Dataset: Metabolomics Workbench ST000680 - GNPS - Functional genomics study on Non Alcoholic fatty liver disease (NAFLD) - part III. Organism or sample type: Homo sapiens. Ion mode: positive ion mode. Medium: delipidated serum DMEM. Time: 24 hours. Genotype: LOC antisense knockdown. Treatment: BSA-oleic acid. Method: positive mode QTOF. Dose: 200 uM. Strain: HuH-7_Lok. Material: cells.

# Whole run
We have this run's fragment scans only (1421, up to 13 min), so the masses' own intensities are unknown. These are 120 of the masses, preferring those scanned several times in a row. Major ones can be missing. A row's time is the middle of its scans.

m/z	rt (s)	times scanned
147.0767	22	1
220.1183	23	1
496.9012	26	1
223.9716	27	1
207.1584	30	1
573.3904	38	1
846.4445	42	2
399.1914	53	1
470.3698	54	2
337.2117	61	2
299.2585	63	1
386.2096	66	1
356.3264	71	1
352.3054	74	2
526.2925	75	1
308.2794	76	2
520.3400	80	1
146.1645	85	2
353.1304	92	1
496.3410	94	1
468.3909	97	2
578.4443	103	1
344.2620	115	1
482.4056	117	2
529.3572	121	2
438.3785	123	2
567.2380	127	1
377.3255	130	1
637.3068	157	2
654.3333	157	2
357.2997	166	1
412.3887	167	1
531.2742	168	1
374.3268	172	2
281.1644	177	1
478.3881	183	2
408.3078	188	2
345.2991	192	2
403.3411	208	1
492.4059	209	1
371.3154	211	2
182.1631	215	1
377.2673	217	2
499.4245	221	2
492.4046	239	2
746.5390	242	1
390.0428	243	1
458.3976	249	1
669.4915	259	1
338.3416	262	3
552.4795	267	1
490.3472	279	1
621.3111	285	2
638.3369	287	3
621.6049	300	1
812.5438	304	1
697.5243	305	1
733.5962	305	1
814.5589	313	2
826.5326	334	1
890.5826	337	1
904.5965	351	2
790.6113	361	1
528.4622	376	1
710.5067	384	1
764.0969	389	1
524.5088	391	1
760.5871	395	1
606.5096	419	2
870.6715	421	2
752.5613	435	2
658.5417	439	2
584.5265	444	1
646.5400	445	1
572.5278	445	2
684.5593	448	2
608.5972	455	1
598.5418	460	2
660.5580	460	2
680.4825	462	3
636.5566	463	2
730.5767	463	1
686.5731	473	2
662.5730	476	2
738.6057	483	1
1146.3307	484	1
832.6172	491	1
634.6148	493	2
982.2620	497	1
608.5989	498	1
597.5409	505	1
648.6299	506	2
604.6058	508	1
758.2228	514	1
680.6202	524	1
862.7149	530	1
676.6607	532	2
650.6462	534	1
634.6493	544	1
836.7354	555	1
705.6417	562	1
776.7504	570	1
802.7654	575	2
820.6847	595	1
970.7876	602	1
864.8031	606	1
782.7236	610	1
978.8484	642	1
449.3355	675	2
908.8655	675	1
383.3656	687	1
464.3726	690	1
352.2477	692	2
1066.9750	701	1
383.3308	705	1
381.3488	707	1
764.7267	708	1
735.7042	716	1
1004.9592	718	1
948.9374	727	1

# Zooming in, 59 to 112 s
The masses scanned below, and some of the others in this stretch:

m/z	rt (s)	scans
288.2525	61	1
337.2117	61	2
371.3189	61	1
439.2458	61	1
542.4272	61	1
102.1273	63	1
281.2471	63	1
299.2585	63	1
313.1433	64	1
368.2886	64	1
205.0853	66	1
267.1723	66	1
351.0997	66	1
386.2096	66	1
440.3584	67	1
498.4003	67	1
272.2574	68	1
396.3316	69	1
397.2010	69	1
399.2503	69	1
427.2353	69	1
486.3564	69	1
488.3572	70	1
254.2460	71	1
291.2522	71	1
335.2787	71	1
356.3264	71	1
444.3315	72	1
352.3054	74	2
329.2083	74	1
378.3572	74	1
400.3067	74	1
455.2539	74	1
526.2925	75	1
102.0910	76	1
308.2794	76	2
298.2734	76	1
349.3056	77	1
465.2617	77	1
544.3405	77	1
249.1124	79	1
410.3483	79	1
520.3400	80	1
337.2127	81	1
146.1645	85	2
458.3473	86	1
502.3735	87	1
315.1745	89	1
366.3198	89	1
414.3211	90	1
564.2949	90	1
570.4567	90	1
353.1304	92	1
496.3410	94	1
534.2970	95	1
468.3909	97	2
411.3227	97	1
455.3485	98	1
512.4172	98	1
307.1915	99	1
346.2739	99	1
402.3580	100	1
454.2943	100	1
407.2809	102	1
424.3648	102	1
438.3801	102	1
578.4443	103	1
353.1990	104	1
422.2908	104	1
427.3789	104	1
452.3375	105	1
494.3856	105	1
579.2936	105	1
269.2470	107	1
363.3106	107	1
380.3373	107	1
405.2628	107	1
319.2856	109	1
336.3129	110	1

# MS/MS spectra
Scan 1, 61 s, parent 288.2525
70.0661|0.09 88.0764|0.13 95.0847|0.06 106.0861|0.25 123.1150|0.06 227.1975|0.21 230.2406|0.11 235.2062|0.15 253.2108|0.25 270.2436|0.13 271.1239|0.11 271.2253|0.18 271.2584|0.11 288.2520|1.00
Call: Best ion formula, uncertain: C16H34NO3+. A better scan would help confirm this.

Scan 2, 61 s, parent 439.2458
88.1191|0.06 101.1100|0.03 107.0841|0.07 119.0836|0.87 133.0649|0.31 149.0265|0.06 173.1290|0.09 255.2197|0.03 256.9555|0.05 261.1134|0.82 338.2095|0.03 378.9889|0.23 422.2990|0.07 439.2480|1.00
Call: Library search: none. Ranked ion formulas (unconfirmed): C25H36NaO5+, score 0.32.

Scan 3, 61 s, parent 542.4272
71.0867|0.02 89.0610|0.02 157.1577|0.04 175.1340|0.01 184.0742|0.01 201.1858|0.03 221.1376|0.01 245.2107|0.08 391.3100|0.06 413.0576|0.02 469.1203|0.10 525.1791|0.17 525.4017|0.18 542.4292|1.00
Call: Likely formula C27H56O9 ([M+NH4]+, ion C27H60NO9+). Likely class: Organooxygen compounds.
Candidates for C27H56O9 [M+NH4]+, with the chance of each:
CCCCCCCCOCCOCCOCCOCCOCCOCCOCCOCCOC(C)C, p=17%
something else, p=83%

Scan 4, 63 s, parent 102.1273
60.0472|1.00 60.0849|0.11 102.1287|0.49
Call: Best ion formula, uncertain: C6H16N+.

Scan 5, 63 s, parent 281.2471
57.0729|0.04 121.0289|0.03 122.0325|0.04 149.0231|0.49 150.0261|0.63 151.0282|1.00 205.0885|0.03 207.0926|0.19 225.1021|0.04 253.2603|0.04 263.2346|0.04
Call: Best ion formula, uncertain: C18H33O2+. The call may need more than this one scan. Some main peaks are unassigned, so the spectrum may be mixed.

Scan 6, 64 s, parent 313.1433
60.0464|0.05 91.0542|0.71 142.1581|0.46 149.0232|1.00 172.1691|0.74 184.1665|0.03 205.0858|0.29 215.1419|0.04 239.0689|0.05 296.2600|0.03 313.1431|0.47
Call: [M+H]+ of C19H20O4; probably Benzyl butyl phthalate, CCCCOC(=O)c1ccccc1C(=O)OCc1ccccc1 or a near isomer. Likely class: Benzene and substituted derivatives.
Candidates for C19H20O4 [M+H]+, with the chance of each:
Benzyl butyl phthalate, CCCCOC(=O)c1ccccc1C(=O)OCc1ccccc1, p=45%
something else, p=55%

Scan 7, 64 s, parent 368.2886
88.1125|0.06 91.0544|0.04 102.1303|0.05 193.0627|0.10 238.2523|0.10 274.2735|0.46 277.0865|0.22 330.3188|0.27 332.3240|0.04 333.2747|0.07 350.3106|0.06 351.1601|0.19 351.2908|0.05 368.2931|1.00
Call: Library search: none. No formula scored well. Fragments with one fitting formula: 91.0544 C7H7+, 88.1125 C5H14N+.

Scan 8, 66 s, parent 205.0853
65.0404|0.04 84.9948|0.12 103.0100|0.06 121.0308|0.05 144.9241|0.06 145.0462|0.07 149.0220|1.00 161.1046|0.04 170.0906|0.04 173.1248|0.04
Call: Best ion formula, uncertain: C12H13O3+.
Candidates for C12H14O4 [M+H-H2O]+, with the chance of each:
Diethyl phthalate, CCOC(=O)c1ccccc1C(=O)OCC, p=6%
Monobutyl phthalate, CCCCOC(=O)c1ccccc1C(=O)O, p=4%
something else, p=90%

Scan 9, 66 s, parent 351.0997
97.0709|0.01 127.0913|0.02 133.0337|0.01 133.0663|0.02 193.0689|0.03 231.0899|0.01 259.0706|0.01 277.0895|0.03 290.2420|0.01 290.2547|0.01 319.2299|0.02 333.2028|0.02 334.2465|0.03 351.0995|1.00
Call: Composition C19H20KO4+; not identified further. Another ion of the same compound would help confirm this.

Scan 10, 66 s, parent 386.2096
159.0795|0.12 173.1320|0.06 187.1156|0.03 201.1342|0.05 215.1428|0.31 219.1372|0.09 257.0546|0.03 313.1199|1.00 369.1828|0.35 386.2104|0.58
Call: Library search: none. Ranked ion formulas (unconfirmed): C21H28N3O4+, score 0.40; C24H29NNaO2+, score 0.10. Losses from the precursor: NH3 to 369.1828. Fragments with one fitting formula: 173.1320 C13H17+.

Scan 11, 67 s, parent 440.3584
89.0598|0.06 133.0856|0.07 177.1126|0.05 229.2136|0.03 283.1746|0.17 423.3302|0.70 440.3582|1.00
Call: [M+NH4]+ of C22H46O7; a weak lead is CCCCCCCCCCOCCOCCOCCOCCOCCOCCO or something close to it. Likely class: Organooxygen compounds.

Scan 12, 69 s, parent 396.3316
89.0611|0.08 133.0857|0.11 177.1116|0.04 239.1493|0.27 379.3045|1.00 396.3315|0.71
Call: [M+NH4]+ of C20H42O6; a weak lead is 2-[2-[2-[2-(2-decoxyethoxy)ethoxy]ethoxy]ethoxy]ethanol, CCCCCCCCCCOCCOCCOCCOCCOCCO or something close to it.
Candidates for C20H42O6 [M+NH4]+, with the chance of each:
2-[2-[2-[2-(2-decoxyethoxy)ethoxy]ethoxy]ethoxy]ethanol, CCCCCCCCCCOCCOCCOCCOCCOCCO, p=35%
CC(C)CCCCCCCOCCOCCOCCOCCOCCO, p=11%
CCCCCCC(C)CCOCCOCCOCCOCCOCCO, p=5%
CCCCC(C)CCCCOCCOCCOCCOCCOCCO, p=5%
CCCCCCCC(C)COCCOCCOCCOCCOCCO, p=5%
something else, p=39%

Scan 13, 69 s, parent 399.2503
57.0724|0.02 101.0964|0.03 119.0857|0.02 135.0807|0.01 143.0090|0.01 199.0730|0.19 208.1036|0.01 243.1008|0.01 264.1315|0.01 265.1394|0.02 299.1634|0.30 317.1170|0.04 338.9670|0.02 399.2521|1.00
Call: [M+H]+ of C18H39O7P, probably Tri(butoxyethyl)phosphate, CCCCOCCOP(=O)(OCCOCCCC)OCCOCCCC. Likely class: Organic phosphoric acids and derivatives. A better scan would help confirm this.
Candidates for C18H39O7P [M+H]+, with the chance of each:
Tri(butoxyethyl)phosphate, CCCCOCCOP(=O)(OCCOCCCC)OCCOCCCC, p=77%
something else, p=23%

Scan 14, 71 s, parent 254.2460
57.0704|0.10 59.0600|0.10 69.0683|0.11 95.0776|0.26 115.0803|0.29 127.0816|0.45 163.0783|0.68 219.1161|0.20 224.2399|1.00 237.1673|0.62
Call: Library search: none. No formula scored well.

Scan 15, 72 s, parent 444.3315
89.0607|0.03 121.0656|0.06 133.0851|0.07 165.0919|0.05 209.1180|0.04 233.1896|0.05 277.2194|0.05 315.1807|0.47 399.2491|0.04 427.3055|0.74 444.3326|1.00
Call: [M+NH4]+ of C24H42O6, probably CC(C)(C)CC(C)(C)c1ccc(OCCOCCOCCOCCOCCO)cc1. Likely class: Benzene and substituted derivatives.
Candidates for C24H42O6 [M+NH4]+, with the chance of each:
CC(C)(C)CC(C)(C)c1ccc(OCCOCCOCCOCCOCCO)cc1, p=74%
CCCCCC(C)(C)c1ccc(OCCOCCOCCOCCOCCO)cc1, p=5%
something else, p=21%

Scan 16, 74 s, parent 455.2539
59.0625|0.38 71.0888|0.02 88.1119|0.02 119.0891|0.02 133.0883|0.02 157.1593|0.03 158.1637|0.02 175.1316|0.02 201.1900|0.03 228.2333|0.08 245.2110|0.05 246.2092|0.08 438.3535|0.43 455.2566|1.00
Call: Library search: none. No formula scored well. Fragments with one fitting formula: 157.1593 C10H21O+, 88.1119 C5H14N+.

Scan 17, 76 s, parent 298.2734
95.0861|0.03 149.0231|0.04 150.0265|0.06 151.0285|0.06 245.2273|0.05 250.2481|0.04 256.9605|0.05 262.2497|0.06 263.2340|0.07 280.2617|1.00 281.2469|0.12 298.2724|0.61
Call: Likely formula C18H35NO2 ([M+H]+, ion C18H36NO2+).

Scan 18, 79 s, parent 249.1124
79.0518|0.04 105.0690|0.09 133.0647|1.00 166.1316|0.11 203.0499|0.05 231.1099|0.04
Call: Best ion formula, uncertain: C14H17O4+. The call may need more than this one scan.

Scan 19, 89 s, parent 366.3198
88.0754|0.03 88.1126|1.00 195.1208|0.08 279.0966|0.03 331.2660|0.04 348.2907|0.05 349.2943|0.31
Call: Best ion formula, uncertain: C19H44NO5+.

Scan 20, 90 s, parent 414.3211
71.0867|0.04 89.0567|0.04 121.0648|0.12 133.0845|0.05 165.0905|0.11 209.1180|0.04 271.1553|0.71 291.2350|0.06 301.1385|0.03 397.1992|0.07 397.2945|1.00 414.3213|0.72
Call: Likely formula C23H40O5 ([M+NH4]+, ion C23H44NO5+).

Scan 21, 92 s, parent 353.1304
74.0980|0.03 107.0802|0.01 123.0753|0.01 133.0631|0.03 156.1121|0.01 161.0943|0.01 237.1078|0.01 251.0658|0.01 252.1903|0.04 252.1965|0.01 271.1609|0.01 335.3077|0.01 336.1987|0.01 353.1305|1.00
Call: Best ion formula, uncertain: C23H22KO+. Another ion of the same compound would help confirm this.

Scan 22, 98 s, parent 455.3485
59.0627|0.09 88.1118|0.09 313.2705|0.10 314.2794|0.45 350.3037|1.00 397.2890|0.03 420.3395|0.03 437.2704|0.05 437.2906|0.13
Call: Best ion formula, uncertain: C25H47N2O5+. Another ion of the same compound would help confirm this.

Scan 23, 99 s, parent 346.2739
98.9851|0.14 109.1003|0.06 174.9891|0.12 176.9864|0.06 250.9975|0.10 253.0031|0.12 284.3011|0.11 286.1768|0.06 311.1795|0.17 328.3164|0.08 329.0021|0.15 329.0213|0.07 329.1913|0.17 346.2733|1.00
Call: Best ion formula, uncertain: C22H36NO2+. A better scan would help confirm this.

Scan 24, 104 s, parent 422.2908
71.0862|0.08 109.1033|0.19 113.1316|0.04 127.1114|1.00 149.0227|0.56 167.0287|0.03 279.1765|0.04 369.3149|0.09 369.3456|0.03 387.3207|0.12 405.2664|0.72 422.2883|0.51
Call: Best ion formula, uncertain: C24H40NO5+. Another ion of the same compound would help confirm this.

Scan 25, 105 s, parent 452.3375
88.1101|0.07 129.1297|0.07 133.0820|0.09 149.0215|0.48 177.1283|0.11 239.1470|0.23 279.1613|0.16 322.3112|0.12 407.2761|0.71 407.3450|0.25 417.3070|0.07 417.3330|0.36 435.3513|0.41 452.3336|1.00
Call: Best ion formula, uncertain: C26H46NO5+. The call may need more than this one scan.

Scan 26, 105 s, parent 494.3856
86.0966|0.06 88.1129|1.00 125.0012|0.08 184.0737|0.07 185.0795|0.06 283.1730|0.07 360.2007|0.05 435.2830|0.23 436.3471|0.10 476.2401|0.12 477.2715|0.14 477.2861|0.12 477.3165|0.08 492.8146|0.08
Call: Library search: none. No formula scored well. Fragments with one fitting formula: 88.1129 C5H14N+, 86.0966 C5H12N+.

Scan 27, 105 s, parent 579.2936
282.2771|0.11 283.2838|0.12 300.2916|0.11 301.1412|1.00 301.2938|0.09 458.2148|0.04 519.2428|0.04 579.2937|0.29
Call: Composition C32H44NaO8+; not identified further. A better scan would help confirm this.

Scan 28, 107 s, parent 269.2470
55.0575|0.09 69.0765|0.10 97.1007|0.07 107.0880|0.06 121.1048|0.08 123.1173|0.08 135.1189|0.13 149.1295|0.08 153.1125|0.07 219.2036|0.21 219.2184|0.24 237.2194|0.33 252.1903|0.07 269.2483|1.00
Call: Likely formula C17H32O2 ([M+H]+, ion C17H33O2+).

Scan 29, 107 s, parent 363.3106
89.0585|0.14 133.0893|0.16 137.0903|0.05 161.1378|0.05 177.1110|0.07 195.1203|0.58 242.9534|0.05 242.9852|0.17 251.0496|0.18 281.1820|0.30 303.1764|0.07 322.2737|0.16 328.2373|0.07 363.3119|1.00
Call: Composition C20H43O5+; not identified further. A better scan would help confirm this.

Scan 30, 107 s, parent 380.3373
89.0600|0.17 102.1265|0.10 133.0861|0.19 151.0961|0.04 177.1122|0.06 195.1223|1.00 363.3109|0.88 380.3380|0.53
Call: [M+NH4]+ of C20H42O5; probably 3,6,9,12-Tetraoxatetracosan-1-ol, CCCCCCCCCCCCOCCOCCOCCOCCO or a near isomer. Likely class: Organooxygen compounds.

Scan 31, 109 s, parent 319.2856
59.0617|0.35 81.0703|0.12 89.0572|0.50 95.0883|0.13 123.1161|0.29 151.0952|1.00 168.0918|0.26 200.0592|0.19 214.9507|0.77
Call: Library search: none. No formula scored well. Fragments with one fitting formula: 81.0703 C6H9+.

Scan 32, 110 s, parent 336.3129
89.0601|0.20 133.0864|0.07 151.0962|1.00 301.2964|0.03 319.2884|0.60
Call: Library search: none. No formula scored well. Fragments with one fitting formula: 133.0864 C6H13O3+, 89.0601 C4H9O2+. Often a marker: 89.0601 (polyethylene glycol unit); isomers are possible.

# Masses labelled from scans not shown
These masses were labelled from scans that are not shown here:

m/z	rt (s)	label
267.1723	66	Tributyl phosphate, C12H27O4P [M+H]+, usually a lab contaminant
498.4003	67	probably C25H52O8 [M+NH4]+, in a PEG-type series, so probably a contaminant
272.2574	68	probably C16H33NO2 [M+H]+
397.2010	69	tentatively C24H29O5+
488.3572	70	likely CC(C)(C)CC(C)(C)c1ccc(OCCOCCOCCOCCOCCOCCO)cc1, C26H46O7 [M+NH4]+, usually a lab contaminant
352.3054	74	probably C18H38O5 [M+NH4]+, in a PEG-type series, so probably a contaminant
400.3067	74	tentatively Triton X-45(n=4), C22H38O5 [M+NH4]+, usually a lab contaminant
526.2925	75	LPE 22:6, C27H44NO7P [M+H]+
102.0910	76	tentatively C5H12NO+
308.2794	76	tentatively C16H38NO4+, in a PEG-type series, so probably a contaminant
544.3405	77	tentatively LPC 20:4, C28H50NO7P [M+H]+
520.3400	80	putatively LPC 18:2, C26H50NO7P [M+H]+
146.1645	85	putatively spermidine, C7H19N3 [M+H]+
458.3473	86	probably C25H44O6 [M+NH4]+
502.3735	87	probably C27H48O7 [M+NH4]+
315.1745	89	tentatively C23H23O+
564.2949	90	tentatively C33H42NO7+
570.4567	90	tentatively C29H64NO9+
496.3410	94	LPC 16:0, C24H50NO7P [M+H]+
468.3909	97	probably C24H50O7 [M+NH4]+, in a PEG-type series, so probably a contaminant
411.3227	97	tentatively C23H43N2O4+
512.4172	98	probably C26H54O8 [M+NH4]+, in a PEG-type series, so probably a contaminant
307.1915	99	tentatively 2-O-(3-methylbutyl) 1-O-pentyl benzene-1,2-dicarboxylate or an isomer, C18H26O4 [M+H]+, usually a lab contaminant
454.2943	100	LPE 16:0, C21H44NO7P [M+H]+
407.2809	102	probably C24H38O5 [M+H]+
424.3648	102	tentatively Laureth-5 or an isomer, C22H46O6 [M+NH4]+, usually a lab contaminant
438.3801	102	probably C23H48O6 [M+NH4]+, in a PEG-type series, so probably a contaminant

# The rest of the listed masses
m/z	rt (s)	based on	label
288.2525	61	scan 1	tentatively C16H34NO3+
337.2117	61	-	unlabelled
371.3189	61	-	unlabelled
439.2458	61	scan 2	unlabelled
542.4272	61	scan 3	probably C27H56O9 [M+NH4]+, in a PEG-type series, so probably a contaminant
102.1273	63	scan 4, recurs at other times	tentatively C6H16N+ (perhaps background, or a peak's tail)
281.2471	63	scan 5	tentatively C18H33O2+ (the spectrum may be mixed)
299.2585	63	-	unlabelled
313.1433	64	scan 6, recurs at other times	likely Benzyl butyl phthalate or an isomer, C19H20O4 [M+H]+, usually a lab contaminant (perhaps background, or a peak's tail)
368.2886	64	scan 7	unlabelled
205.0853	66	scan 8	tentatively C12H13O3+
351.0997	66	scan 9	probably C19H20KO4+
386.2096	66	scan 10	unlabelled
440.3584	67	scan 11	tentatively CCCCCCCCCCOCCOCCOCCOCCOCCOCCO or an isomer, C22H46O7 [M+NH4]+, usually a lab contaminant
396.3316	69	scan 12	tentatively 2-[2-[2-[2-(2-decoxyethoxy)ethoxy]ethoxy]ethoxy]ethanol or an isomer, C20H42O6 [M+NH4]+, usually a lab contaminant
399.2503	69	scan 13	likely Tri(butoxyethyl)phosphate, C18H39O7P [M+H]+, usually a lab contaminant
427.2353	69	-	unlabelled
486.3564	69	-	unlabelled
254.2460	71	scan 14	unlabelled
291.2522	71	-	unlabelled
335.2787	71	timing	probably [M+H]+ of the molecule that gives 352.3054 (C18H38O5), in a PEG-type series, so probably a contaminant
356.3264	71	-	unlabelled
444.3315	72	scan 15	likely CC(C)(C)CC(C)(C)c1ccc(OCCOCCOCCOCCOCCO)cc1, C24H42O6 [M+NH4]+, usually a lab contaminant
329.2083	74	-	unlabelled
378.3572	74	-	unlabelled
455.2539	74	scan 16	unlabelled
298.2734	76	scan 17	probably C18H35NO2 [M+H]+
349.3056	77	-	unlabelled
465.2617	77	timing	probably [M+K]+ of the molecule that gives 444.3315 (likely CC(C)(C)CC(C)(C)c1ccc(OCCOCCOCCOCCOCCO)cc1), usually a lab contaminant
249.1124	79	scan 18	tentatively C14H17O4+
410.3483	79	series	probably a PEG-type polymer or detergent, one of a series 44.026 Da apart in neutral mass
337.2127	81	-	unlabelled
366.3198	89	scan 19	tentatively C19H44NO5+, in a PEG-type series, so probably a contaminant
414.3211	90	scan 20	probably C23H40O5 [M+NH4]+
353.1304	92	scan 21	tentatively C23H22KO+
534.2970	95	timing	probably [M+K]+ of the molecule that gives 496.3410 (LPC 16:0)
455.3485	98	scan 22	tentatively C25H47N2O5+
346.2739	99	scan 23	tentatively C22H36NO2+
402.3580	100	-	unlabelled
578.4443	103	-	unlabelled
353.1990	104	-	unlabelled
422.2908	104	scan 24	tentatively C24H40NO5+
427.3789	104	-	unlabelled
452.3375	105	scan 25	tentatively C26H46NO5+
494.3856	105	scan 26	unlabelled
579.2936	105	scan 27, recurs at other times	probably C32H44NaO8+ (perhaps background, or a peak's tail)
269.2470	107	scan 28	probably C17H32O2 [M+H]+
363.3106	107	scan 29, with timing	probably [M+H]+ of the molecule that gives 380.3373 (likely 3,6,9,12-Tetraoxatetracosan-1-ol or an isomer), usually a lab contaminant
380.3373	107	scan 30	likely 3,6,9,12-Tetraoxatetracosan-1-ol or an isomer, C20H42O5 [M+NH4]+, usually a lab contaminant
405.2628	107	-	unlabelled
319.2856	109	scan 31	unlabelled
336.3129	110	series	probably a PEG-type polymer or detergent, one of a series 44.026 Da apart in neutral mass

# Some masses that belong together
- At 72 s, 2 masses probably come from one molecule, likely CC(C)(C)CC(C)(C)c1ccc(OCCOCCOCCOCCOCCO)cc1 (C24H42O6), usually a lab contaminant: 444.3315 [M+NH4]+ and 465.2617 [M+K]+.
- At 74 s, 2 masses probably come from one molecule, C18H38O5, in a PEG-type series, so probably a contaminant: 352.3054 [M+NH4]+ and 335.2787 [M+H]+.
- At 94 s, 2 masses probably come from one molecule, LPC 16:0 (C24H50NO7P): 496.3410 [M+H]+ and 534.2970 [M+K]+.
- At 107 s, 2 masses probably come from one molecule, likely 3,6,9,12-Tetraoxatetracosan-1-ol or an isomer (C20H42O5), usually a lab contaminant: 380.3373 [M+NH4]+ and 363.3106 [M+H]+.